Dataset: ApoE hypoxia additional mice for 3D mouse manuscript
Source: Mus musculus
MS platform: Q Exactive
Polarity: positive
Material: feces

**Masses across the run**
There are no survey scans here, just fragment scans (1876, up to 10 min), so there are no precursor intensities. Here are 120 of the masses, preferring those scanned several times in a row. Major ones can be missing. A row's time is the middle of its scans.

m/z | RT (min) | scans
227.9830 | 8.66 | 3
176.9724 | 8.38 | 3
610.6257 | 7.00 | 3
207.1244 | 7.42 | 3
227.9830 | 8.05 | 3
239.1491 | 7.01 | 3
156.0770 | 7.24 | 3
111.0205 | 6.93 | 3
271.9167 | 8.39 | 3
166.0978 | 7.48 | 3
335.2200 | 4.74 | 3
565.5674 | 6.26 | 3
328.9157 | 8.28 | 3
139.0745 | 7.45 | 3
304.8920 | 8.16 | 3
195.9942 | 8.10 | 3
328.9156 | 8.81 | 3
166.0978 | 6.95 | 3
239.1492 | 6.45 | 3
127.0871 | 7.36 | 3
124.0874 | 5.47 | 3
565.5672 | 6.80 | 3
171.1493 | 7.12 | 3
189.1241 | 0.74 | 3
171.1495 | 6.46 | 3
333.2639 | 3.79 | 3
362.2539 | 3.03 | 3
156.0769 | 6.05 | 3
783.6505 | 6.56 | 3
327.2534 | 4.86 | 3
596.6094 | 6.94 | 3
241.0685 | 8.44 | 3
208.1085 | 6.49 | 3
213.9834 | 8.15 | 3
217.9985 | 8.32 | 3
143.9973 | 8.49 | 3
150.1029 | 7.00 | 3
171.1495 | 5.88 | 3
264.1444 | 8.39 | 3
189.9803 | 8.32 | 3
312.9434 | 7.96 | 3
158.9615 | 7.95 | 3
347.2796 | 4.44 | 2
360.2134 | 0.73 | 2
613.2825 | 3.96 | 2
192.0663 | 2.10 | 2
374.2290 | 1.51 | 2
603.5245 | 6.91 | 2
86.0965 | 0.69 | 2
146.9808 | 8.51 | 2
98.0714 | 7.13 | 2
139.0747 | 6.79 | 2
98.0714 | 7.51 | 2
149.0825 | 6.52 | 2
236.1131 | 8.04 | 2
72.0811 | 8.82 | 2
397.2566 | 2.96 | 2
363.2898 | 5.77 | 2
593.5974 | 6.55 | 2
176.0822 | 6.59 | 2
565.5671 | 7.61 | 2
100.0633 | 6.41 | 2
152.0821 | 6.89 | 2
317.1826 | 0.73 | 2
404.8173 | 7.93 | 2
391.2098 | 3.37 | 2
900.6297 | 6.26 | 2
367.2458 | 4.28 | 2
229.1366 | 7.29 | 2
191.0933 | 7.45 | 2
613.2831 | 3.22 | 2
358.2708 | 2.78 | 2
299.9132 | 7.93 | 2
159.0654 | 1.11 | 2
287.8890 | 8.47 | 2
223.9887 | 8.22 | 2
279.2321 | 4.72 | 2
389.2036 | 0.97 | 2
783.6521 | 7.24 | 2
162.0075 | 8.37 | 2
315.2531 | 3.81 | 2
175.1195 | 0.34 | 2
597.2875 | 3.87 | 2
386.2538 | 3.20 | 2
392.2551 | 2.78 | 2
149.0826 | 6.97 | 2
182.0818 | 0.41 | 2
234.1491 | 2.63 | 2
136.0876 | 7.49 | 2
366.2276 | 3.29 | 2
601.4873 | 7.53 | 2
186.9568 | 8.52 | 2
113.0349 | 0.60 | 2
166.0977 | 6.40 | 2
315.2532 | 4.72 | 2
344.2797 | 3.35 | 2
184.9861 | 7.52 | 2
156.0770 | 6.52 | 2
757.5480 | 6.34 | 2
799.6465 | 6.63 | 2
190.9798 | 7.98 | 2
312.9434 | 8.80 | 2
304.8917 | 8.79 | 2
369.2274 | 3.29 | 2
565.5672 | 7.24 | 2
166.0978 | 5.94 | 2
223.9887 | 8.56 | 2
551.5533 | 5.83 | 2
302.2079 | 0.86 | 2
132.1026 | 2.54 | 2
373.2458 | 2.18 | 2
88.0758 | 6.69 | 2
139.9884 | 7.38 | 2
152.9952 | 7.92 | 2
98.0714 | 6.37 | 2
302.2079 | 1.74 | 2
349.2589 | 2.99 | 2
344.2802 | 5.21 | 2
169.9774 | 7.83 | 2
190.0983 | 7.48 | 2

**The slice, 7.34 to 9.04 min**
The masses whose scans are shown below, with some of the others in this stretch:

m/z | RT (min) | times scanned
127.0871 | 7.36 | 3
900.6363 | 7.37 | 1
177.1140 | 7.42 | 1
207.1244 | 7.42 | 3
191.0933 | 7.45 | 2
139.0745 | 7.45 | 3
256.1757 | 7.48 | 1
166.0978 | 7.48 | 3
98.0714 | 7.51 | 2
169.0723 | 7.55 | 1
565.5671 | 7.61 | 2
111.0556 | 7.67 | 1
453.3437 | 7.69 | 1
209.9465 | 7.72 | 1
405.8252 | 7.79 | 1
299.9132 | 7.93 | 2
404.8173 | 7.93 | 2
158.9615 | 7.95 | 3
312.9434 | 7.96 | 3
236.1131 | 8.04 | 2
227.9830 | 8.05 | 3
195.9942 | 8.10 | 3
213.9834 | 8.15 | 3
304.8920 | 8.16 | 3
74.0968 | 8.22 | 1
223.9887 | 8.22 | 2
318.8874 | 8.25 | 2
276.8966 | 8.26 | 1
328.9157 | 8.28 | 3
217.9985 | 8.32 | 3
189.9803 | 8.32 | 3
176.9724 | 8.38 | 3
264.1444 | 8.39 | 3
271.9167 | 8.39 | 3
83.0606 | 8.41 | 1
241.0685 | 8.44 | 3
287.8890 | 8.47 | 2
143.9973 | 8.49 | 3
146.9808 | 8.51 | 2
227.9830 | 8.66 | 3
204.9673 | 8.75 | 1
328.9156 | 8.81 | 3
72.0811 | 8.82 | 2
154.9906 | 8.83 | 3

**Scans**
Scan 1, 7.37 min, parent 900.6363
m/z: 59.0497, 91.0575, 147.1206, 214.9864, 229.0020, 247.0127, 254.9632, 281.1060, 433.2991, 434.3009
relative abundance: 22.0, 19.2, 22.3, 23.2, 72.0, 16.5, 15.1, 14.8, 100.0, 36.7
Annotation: Fragments with one fitting formula: 59.0497 C3H7O+. No confident formula. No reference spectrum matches.

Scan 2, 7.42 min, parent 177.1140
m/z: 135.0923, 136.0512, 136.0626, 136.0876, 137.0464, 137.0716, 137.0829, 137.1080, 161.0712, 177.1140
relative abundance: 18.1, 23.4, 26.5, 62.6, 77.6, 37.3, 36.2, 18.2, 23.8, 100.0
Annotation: Tentative composition C9H13N4+. This ion alone may not settle the call.

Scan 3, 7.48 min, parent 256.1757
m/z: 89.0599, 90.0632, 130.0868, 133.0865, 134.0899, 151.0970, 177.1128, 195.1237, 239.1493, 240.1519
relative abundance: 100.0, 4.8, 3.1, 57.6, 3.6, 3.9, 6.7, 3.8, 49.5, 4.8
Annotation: [M+NH4]+ of C10H22O6: pentaethylene glycol, OCCOCCOCCOCCOCCO. Class: Organooxygen compounds.
Chance of each structure for C10H22O6 [M+NH4]+: 0.90 pentaethylene glycol, OCCOCCOCCOCCOCCO | 0.10 other
Peak formulas, by exact mass: 89.0599 C4H9O2+ (*CCOCCO) | 133.0865 C6H13O3+ (*CCOCCOCCO) | 177.1128 C8H17O4+ (*CCOCCOCCOCCO) | 239.1493 C10H23O6+

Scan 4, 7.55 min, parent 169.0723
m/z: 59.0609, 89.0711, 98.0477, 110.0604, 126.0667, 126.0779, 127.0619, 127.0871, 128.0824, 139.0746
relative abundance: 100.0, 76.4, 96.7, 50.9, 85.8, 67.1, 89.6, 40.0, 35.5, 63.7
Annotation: Likely formula C6H8N4O2 ([M+H]+, ion C6H9N4O2+).

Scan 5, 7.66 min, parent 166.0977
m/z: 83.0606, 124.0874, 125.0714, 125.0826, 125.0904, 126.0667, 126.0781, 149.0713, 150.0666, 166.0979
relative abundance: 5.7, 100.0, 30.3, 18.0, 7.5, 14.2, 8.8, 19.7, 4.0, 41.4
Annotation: The ion is C8H12N3O+.
Peak formulas, by exact mass: 83.0606 C4H7N2+ | 124.0874 C6H10N3+ | 125.0714 C6H9N2O+ | 126.0667 C5H8N3O+ | 149.0713 C8H9N2O+ | 166.0979 C8H12N3O+ precursor

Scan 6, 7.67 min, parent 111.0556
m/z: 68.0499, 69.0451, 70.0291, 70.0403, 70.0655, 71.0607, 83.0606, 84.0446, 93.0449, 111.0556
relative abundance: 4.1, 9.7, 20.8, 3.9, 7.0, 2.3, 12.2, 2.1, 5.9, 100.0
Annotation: The ion is C5H7N2O+.
Peak formulas, by exact mass: 68.0499 C4H6N+ | 69.0451 C3H5N2+ | 70.0291 C3H4NO+ | 83.0606 C4H7N2+ | 84.0446 C4H6NO+ | 93.0449 C5H5N2+ | 111.0556 C5H7N2O+ precursor

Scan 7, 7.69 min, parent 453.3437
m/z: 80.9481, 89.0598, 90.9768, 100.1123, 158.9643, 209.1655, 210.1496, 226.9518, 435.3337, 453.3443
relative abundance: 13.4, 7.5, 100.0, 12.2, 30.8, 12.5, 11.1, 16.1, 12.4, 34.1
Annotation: Mass differences fit H2O to 435.3337. Fragments with one fitting formula: 100.1123 C6H14N+, 89.0598 C4H9O2+. No confident formula. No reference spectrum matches.

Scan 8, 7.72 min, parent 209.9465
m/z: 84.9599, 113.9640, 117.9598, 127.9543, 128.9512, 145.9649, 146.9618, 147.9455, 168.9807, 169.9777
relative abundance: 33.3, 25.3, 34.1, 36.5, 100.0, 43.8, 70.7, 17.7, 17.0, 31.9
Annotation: Reads as inorganic or metal-containing ion.

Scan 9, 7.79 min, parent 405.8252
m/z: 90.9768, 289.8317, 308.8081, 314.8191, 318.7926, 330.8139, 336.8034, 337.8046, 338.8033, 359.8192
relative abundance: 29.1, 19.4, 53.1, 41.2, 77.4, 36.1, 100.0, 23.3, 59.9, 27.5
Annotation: Reads as inorganic or metal-containing ion.

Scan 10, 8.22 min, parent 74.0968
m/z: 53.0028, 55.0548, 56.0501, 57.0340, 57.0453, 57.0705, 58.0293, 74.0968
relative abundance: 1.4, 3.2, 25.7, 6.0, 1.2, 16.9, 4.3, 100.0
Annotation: The ion is C4H12N+.

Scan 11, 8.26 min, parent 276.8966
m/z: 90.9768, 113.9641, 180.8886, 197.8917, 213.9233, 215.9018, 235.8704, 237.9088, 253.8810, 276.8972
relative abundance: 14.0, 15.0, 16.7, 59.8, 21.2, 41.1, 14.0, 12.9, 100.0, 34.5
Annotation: Reads as inorganic or metal-containing ion.

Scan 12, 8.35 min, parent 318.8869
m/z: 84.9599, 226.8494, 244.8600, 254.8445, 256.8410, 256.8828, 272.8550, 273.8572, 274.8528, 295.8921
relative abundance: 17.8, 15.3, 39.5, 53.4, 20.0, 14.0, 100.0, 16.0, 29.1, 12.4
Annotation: Reads as inorganic or metal-containing ion.

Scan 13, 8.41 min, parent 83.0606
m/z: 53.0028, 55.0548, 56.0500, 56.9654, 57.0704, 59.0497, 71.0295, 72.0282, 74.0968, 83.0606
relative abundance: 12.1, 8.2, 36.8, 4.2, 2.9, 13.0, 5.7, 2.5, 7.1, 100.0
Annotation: Likely formula C4H6N2 ([M+H]+, ion C4H7N2+).

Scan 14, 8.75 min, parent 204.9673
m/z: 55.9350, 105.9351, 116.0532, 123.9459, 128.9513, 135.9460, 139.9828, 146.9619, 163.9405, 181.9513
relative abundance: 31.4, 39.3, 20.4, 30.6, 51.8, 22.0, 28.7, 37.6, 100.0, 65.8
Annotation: Reads as inorganic or metal-containing ion.

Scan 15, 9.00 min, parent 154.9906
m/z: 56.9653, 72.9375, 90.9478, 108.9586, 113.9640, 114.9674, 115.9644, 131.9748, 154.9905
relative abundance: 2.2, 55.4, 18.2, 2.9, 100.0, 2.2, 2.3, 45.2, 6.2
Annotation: Reads as inorganic or metal-containing ion.

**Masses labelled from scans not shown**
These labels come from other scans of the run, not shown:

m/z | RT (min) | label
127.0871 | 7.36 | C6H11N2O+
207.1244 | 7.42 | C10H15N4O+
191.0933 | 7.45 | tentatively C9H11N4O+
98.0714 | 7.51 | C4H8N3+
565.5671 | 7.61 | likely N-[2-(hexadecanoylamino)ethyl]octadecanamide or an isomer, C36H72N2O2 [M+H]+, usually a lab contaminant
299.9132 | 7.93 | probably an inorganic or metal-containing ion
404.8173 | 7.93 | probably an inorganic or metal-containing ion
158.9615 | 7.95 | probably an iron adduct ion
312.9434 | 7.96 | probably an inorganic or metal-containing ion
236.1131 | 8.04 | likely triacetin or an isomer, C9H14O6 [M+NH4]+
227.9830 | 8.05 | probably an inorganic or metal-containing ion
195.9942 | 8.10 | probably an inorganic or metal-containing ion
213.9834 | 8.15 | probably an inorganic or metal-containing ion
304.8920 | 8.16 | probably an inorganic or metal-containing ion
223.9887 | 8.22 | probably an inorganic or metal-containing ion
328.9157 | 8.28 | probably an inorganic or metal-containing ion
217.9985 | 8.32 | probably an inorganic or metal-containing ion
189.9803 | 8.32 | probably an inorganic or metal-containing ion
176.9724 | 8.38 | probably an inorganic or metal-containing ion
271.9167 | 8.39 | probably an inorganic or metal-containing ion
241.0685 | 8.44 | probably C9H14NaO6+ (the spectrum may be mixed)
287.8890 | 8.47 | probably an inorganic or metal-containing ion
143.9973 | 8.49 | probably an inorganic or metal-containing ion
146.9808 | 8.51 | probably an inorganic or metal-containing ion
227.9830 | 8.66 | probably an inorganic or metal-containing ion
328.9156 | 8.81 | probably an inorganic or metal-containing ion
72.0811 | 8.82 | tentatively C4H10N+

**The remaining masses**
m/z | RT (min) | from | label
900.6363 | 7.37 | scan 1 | not assigned
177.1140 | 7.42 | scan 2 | tentatively C9H13N4+
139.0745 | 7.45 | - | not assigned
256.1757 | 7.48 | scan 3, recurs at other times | pentaethylene glycol, C10H22O6 [M+NH4]+, usually a lab contaminant (perhaps background, or a peak's tail)
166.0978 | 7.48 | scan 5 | C8H12N3O+
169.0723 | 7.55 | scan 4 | probably C6H8N4O2 [M+H]+
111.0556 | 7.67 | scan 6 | C5H7N2O+
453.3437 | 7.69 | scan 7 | not assigned
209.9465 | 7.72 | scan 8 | probably an inorganic or metal-containing ion
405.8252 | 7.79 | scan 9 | probably an inorganic or metal-containing ion
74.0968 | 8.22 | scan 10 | probably C4H12N+
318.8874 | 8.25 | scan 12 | probably an inorganic or metal-containing ion
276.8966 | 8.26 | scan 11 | probably an inorganic or metal-containing ion
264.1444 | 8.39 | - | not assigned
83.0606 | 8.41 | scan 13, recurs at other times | probably C4H6N2 [M+H]+ (perhaps background, or a peak's tail)
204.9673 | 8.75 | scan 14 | probably an inorganic or metal-containing ion
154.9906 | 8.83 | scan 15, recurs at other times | probably an inorganic or metal-containing ion (perhaps background, or a peak's tail)